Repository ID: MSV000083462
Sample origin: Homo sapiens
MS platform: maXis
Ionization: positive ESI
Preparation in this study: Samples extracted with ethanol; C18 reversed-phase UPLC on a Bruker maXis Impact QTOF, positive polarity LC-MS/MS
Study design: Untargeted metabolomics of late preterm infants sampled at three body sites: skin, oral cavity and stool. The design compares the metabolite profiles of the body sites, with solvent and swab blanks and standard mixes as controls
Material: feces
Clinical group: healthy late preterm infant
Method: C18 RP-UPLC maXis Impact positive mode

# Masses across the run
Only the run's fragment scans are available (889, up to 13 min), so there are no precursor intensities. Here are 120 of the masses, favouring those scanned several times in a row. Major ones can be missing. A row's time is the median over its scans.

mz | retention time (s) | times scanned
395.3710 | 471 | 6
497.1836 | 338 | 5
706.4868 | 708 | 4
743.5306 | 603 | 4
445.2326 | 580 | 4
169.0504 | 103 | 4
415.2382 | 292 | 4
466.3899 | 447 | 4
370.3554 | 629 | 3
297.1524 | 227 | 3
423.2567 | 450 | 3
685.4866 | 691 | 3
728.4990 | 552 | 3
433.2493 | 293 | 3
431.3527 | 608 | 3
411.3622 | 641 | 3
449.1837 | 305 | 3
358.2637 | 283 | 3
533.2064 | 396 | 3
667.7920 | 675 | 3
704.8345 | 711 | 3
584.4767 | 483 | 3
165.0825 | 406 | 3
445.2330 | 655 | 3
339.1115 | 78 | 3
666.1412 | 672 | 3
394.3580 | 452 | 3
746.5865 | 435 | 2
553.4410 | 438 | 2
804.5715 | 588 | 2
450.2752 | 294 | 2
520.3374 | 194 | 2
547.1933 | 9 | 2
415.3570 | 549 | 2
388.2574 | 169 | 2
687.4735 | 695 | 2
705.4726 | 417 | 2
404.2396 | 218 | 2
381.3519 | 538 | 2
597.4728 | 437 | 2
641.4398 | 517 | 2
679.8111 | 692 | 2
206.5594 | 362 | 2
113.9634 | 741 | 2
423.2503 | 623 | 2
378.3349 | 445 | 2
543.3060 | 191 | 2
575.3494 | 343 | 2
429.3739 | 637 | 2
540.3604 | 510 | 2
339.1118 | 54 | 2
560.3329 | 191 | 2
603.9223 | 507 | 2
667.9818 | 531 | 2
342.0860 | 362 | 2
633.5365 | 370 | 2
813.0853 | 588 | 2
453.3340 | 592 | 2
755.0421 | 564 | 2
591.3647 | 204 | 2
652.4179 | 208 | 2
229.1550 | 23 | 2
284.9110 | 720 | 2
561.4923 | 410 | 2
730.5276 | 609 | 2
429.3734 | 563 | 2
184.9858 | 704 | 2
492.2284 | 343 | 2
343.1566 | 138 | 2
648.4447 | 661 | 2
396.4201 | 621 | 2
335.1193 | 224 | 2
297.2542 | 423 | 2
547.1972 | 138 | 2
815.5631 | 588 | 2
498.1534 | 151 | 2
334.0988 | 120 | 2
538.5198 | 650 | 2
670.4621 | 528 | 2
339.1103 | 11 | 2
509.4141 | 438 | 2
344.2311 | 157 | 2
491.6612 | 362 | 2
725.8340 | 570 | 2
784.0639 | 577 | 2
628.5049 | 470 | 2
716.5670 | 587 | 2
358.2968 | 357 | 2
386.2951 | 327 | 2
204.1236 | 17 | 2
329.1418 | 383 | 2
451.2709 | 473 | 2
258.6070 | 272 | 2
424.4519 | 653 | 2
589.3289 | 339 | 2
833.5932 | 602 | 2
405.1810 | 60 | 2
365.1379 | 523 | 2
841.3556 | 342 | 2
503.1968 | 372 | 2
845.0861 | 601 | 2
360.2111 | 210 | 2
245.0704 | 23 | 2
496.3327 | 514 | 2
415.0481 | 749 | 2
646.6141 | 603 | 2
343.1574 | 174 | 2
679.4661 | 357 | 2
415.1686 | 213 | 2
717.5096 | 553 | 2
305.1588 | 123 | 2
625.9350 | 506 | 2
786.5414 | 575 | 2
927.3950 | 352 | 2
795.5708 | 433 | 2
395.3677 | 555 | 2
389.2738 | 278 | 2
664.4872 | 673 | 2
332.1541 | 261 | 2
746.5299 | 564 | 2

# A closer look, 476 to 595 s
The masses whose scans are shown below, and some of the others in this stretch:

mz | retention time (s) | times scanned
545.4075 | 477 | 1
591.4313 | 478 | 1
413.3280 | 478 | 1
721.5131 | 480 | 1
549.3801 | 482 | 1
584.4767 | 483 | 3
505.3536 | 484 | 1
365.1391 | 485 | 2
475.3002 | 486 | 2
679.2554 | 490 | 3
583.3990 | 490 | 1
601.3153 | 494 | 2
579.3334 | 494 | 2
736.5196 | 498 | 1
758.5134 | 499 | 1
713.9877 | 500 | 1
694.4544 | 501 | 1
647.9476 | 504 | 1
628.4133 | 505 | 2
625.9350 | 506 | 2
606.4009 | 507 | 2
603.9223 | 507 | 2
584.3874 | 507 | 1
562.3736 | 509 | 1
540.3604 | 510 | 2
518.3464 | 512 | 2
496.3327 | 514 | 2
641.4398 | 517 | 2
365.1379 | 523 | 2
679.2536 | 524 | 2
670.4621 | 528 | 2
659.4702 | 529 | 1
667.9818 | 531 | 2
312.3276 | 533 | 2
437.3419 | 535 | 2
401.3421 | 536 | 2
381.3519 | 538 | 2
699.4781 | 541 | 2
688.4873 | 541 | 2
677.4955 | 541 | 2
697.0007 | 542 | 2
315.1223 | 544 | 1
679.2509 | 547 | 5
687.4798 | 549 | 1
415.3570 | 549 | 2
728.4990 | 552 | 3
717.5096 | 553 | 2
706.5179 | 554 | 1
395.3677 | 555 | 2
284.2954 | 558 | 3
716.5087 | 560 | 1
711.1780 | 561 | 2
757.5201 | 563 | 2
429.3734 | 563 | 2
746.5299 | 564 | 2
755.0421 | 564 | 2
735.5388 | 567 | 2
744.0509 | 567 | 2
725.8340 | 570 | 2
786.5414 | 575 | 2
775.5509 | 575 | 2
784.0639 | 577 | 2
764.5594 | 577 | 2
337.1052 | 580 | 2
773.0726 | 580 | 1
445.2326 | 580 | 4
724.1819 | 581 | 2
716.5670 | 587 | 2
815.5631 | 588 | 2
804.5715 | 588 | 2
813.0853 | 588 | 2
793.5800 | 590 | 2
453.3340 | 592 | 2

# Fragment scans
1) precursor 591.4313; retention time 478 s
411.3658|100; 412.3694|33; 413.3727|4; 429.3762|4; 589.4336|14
C35H59O7+; most likely C35H58O7 as [M+H]+. No structure assigned. This scan alone may not settle the call.
Structure candidates for C35H58O7 [M+H]+, most likely first: CCC(CCC(C)C1CCC2C3C(=O)C=C4CC(OC5OC(CO)C(O)C(O)C5O)CCC4(C)C3CCC12C)C(C)C: 38% | not listed: 62%
Annotated peaks: 411.3658 = C29H47O+

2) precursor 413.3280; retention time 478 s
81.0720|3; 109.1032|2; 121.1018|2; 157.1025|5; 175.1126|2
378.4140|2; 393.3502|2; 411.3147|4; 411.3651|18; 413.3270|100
Low-mass fragments fit 109.1032 C8H13+, 81.0720 C6H9+. No confident formula. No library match.

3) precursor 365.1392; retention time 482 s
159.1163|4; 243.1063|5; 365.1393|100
Best ion formula, uncertain: C20H22NaO5+. This scan alone may not settle the call.

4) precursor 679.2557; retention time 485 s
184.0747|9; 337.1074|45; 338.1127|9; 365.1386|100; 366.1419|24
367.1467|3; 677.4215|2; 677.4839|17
Ranked ion formulas (unconfirmed): C40H39O10+ 0.17. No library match.

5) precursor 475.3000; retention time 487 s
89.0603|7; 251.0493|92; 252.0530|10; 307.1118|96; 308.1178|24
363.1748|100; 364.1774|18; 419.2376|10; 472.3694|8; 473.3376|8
C28H44O4P+; most likely C28H43O4P as [M+H]+. No structure assigned. Likely class: Organic phosphoric acids and derivatives.
Annotated peaks: 307.1118 = C16H20O4P+ | 363.1748 = C20H28O4P+ | 419.2376 = C24H36O4P+ loss of C4H8

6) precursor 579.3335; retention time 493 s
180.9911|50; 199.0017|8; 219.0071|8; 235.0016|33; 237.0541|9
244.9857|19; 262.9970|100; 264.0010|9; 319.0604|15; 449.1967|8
C28H52O10P+; most likely C28H51O10P as [M+H]+. No structure assigned. This scan alone may not settle the call.
Structure candidates for C28H51O10P [M+H]+, most likely first: CCCCOC(=O)CC(C(=O)OCCCC)P(=O)(OCCCC)C(CC(=O)OCCCC)C(=O)OCCCC (in silico): 13% | not listed: 87%
Annotated peaks: 180.9911 = C4H6O6P+ | 244.9857 = C8H6O7P+ | 449.1967 = C20H34O9P+

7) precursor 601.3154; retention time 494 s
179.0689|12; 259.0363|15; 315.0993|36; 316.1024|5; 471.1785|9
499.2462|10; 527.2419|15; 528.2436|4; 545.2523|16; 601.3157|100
Elutes with scan 6, and together they fit one molecule, C28H51O10P, as [M+H]+ there and [M+Na]+ here. That would make the ion C28H51NaO10P+.
Annotated peaks: 471.1785 = C20H33NaO9P+ | 527.2419 = C24H41NaO9P+ loss of C4H10O | 545.2523 = C24H43NaO10P+ loss of C4H8 | 601.3157 = precursor

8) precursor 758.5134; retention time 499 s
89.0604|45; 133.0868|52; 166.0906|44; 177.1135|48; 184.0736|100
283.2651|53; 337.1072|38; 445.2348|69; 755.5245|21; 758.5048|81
Low-mass fragments fit 89.0604 C4H9O2+. No confident formula. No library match.

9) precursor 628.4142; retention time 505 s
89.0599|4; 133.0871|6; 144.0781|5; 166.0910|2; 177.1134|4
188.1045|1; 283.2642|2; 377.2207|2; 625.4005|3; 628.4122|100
Low-mass fragments fit 89.0599 C4H9O2+. No confident formula. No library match.

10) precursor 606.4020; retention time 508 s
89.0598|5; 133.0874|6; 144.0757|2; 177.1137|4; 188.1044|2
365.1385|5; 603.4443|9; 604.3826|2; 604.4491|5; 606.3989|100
Low-mass fragments fit 144.0757 C5H10N3O2+, 89.0598 C4H9O2+. No confident formula. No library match.

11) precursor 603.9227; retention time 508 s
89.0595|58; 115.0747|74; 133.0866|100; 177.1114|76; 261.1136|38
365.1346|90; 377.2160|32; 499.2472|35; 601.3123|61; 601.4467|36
Low-mass fragments fit 89.0595 C4H9O2+. No confident formula. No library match.

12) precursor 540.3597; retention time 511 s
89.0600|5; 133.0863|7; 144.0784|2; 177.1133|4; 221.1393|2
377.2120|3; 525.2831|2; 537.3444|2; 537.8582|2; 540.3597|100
Low-mass fragments fit 89.0600 C4H9O2+. Ranked ion formulas (unconfirmed): C26H56NO6P2+ 0.16. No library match.

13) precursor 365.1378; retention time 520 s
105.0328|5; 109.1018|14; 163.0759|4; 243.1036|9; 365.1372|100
Best ion formula, uncertain: C20H22NaO5+. This scan alone may not settle the call.
Annotated peaks: 109.1018 = C8H13+ | 163.0759 = C10H11O2+ | 243.1036 = C15H15O3+ | 365.1372 = precursor

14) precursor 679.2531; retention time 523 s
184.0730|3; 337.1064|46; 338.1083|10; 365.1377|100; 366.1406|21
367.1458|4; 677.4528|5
Ranked ion formulas (unconfirmed): C40H39O10+ 0.12. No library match.

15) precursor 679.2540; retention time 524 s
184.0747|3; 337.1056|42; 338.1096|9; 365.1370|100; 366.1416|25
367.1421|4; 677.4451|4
Ranked ion formulas (unconfirmed): C40H39O10+ 0.13. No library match.

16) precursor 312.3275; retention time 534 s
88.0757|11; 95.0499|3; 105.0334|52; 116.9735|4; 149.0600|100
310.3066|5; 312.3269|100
Composition C20H42NO+; not identified further. This scan alone may not settle the call.

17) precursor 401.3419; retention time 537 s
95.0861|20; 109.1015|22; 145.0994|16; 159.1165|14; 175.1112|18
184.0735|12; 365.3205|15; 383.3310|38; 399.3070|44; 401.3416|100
C27H45O2+; most likely C27H44O2 as [M+H]+. No structure assigned. Likely class: Steroids and steroid derivatives. This scan alone may not settle the call.
Structure candidates for C27H44O2 [M+H]+, most likely first: 7-Oxocholesterol, CC(C)CCCC(C)C1CCC2C3C(=O)C=C4CC(O)CCC4(C)C3CCC12C: 48% | CC(C)CCCC(C)C1CCC2C3C(=O)C=C4CCCC(O)C4(C)C3CCC12C: 4% | CC(C)CCCC(C)C1CCC2C3CC=C4CC(O)CC(=O)C4(C)C3CCC12C: 3% | not listed: 45%
Annotated peaks: 95.0861 = C7H11+ | 109.1015 = C8H13+ | 159.1165 = C12H15+ | 175.1112 = C12H15O+ | 365.3205 = C27H41+ loss of 2 H2O | 383.3310 = C27H43O+ loss of H2O | 401.3416 = precursor

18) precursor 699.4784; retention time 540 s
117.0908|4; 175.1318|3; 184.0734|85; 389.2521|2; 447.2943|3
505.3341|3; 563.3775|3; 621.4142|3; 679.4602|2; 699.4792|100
A weak lead: PC 30:4, C38H68NO8P, [M+H]+. What was isolated is the M+1 isotope of that ion.

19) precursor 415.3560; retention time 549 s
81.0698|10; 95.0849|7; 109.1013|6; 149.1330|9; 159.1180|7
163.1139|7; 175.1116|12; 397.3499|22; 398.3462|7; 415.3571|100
C28H47O2+; most likely C28H46O2 as [M+H]+. No structure assigned. This scan alone may not settle the call.
Structure candidates for C28H46O2 [M+H]+, most likely first: CC(C)C(C)CCC(C)C1CCC2C3C(C=O)=C4CC(O)CCC4(C)C3CCC12C: 16% | CCC(CCCC1CCC2C3C(=O)C=C4CC(O)CCC4(C)C3CCC12C)C(C)C: 9% | CC(CCCC(C)(C)C)C1CCC2C3C(=O)C=C4CC(O)CCC4(C)C3CCC12C: 7% | 7-Ketocampesterol, CC(C)C(C)CCC(C)C1CCC2C3C(=O)C=C4CC(O)CCC4(C)C3CCC12C: 6% | C=C1C(O)CC(=CC=C2CCCC3(C)C2CCC3C(C)CCCC(C)(C)C)CC1O: 4% | not listed: 58%
Annotated peaks: 81.0698 = C6H9+ | 95.0849 = C7H11+ | 109.1013 = C8H13+ | 149.1330 = C11H17+ | 159.1180 = C12H15+ | 163.1139 = C11H15O+ | 175.1116 = C12H15O+ | 397.3499 = C28H45O+ loss of H2O | 415.3571 = precursor

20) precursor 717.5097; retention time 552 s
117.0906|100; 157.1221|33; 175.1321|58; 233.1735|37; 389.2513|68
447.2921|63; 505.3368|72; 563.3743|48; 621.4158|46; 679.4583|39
Ranked ion formulas (unconfirmed): C39H74O9P+ 0.24. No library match.

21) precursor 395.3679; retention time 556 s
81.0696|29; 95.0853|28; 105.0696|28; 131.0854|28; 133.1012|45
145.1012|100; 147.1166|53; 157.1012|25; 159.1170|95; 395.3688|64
C29H47+; most likely C29H50O2 as [M+H-2H2O]+. No structure assigned. Likely class: Steroids and steroid derivatives.
Annotated peaks: 81.0696 = C6H9+ | 95.0853 = C7H11+ | 105.0696 = C8H9+ | 131.0854 = C10H11+ | 133.1012 = C10H13+ | 145.1012 = C11H13+ | 147.1166 = C11H15+ | 157.1012 = C12H13+ | 159.1170 = C12H15+ | 395.3688 = precursor

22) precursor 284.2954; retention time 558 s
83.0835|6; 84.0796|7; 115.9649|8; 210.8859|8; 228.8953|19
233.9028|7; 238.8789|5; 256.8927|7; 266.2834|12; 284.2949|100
C18H38NO+; most likely C18H37NO as [M+H]+. No structure assigned.

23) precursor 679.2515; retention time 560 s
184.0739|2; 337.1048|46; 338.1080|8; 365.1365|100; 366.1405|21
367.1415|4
Ranked ion formulas (unconfirmed): C40H39O10+ 0.11. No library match.

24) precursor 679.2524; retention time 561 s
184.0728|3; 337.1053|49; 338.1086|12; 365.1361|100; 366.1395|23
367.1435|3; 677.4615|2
Ranked ion formulas (unconfirmed): C40H39O10+ 0.16. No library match.

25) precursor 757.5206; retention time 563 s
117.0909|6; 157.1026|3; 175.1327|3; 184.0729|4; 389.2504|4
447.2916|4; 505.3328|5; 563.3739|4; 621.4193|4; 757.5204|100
Best ion formula, uncertain: C42H75N2NaO6P+. Another ion of the same compound would help confirm this.
Annotated peaks: 117.0909 = C6H13O2+ | 157.1026 = C12H13+ | 175.1327 = C9H19O3+ | 757.5204 = precursor

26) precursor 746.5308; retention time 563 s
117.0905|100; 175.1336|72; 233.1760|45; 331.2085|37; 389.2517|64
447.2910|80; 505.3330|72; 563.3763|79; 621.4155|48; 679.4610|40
Ranked ion formulas (unconfirmed): C40H77NO9P+ 0.15. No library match.

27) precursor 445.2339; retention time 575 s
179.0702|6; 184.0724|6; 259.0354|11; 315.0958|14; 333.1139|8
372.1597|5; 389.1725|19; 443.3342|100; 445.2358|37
Best ion formula, uncertain: C20H39NaO7P+. Much of the strong signal is not assigned to this ion.

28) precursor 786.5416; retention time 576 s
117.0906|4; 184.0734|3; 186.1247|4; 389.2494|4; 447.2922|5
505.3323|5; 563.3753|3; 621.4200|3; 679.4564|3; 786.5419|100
Likely the lipid PC O-36:6 (C44H78NO7P, [M+Na]+). Another ion of the same compound would help confirm this.
Annotated peaks: 117.0906 = C6H13O2+ | 186.1247 = C11H17NNa+ | 786.5419 = precursor

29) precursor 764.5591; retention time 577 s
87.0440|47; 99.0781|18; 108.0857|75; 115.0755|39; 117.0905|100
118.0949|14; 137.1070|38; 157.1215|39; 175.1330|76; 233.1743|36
Elutes with scan 28, and together they fit one molecule, C44H78NO7P, as [M+Na]+ there and [M+H]+ here. A weak lead: PC O-36:6, C44H78NO7P, [M+H]+. This scan alone may not settle the call.
Annotated peaks: 87.0440 = C4H7O2+ | 115.0755 = C6H11O2+ | 117.0905 = C6H13O2+ | 157.1215 = C9H17O2+ | 175.1330 = C9H19O3+ | 233.1743 = C12H25O4+

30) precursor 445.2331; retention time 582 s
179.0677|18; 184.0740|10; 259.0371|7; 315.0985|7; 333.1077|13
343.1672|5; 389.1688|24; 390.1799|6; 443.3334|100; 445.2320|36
Best ion formula, uncertain: C20H39NaO7P+.

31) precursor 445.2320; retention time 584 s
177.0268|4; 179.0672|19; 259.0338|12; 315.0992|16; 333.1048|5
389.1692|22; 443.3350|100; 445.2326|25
Best ion formula, uncertain: C20H39NaO7P+.

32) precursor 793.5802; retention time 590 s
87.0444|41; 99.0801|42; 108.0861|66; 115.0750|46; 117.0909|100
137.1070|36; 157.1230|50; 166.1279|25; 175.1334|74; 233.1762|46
Low-mass fragments fit 87.0444 C4H7O2+. No confident formula. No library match.

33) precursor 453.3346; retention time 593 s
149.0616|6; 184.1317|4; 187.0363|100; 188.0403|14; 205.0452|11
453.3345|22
Best ion formula, uncertain: C28H46NaO3+.
Structure candidates for C28H46O3 [M+Na]+, most likely first: Cc1c(O)cc2c(c1C=O)OC(C)(CCCC(C)CCCC(C)CCCC(C)C)CC2: 11% | Cc1cc(O)c(C=O)c2c1OC(C)(CCCC(C)CCCC(C)CCCC(C)C)CC2: 10% | CC(=O)c1c(O)ccc2c1OC(C)(CCCC(C)CCCC(C)CCCC(C)C)CC2: 6% | CC(=O)c1cc2c(cc1O)OC(C)(CCCC(C)CCCC(C)CCCC(C)C)CC2: 4% | not listed: 69%
Annotated peaks: 149.0616 = C9H9O2+ | 187.0363 = C9H8NaO3+ | 453.3345 = precursor

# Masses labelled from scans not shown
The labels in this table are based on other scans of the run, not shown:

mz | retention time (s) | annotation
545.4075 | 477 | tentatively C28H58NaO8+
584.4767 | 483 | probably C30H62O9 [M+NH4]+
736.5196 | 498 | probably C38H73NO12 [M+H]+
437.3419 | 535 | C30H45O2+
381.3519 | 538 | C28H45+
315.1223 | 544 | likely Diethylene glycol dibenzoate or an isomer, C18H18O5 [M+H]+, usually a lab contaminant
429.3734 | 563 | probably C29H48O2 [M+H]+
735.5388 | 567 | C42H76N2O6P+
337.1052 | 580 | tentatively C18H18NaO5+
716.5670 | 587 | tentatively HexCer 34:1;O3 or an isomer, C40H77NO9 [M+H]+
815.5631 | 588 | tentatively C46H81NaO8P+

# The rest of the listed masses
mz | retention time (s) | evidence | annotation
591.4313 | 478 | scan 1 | probably C35H58O7 [M+H]+
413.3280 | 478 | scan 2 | unknown
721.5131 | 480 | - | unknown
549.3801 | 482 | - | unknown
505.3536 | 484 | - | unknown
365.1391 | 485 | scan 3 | tentatively C20H22NaO5+
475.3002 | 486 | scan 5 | probably C28H43O4P [M+H]+
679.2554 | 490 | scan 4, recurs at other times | unknown (perhaps background, or a peak's tail)
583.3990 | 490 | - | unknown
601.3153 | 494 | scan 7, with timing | probably [M+Na]+ of the molecule that gives 579.3334 (C28H51O10P)
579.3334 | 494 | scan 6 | probably C28H51O10P [M+H]+
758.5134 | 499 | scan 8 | unknown
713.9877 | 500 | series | likely an ethoxylated polymer, one of a series 44.026 Da apart in neutral mass
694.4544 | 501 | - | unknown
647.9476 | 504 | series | likely an ethoxylated polymer, one of a series 44.026 Da apart in neutral mass
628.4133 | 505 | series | likely an ethoxylated polymer, one of a series 44.026 Da apart in neutral mass
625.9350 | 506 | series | likely an ethoxylated polymer, one of a series 44.026 Da apart in neutral mass
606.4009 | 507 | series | likely an ethoxylated polymer, one of a series 44.026 Da apart in neutral mass
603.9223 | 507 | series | likely an ethoxylated polymer, one of a series 44.026 Da apart in neutral mass
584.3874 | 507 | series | likely an ethoxylated polymer, one of a series 44.026 Da apart in neutral mass
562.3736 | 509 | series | likely an ethoxylated polymer, one of a series 44.026 Da apart in neutral mass
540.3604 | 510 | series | likely an ethoxylated polymer, one of a series 44.026 Da apart in neutral mass
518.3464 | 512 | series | likely an ethoxylated polymer, one of a series 44.026 Da apart in neutral mass
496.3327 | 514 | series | likely an ethoxylated polymer, one of a series 44.026 Da apart in neutral mass
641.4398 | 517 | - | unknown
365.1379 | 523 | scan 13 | tentatively C20H22NaO5+
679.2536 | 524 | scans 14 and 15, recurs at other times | unknown (perhaps background, or a peak's tail)
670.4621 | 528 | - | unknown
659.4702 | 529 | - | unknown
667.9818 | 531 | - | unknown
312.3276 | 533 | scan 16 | probably C20H42NO+
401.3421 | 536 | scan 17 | probably C27H44O2 [M+H]+
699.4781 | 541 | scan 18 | perhaps an isotope peak of C38H69NO8P+
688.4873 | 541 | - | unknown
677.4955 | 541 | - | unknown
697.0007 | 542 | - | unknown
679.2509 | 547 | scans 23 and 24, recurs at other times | unknown (perhaps background, or a peak's tail)
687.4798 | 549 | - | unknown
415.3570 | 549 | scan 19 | probably C28H46O2 [M+H]+
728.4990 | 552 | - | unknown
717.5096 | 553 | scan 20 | unknown
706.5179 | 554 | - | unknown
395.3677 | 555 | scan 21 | probably C29H50O2 [M+H-2H2O]+
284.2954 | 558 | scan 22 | probably C18H37NO [M+H]+
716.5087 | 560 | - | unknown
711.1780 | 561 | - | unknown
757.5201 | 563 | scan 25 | tentatively C42H75N2NaO6P+
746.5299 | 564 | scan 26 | unknown
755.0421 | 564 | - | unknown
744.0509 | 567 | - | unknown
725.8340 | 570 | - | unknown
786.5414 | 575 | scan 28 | likely PC O-36:6, C44H78NO7P [M+Na]+
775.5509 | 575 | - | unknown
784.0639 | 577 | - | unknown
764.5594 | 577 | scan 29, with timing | probably [M+H]+ of the molecule that gives 786.5414 (likely PC O-36:6)
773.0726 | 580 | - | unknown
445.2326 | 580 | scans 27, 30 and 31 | tentatively C20H39NaO7P+ (the spectrum may be mixed)
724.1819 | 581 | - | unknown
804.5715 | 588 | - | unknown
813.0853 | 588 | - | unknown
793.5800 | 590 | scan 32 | unknown
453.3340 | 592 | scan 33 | tentatively C28H46NaO3+

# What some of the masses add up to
- At 494 s, 2 masses probably come from one molecule, C28H51O10P: 579.3334 [M+H]+ and 601.3153 [M+Na]+.
- At 575 s, 2 masses probably come from one molecule, likely PC O-36:6 (C44H78NO7P): 786.5414 [M+Na]+ and 764.5594 [M+H]+.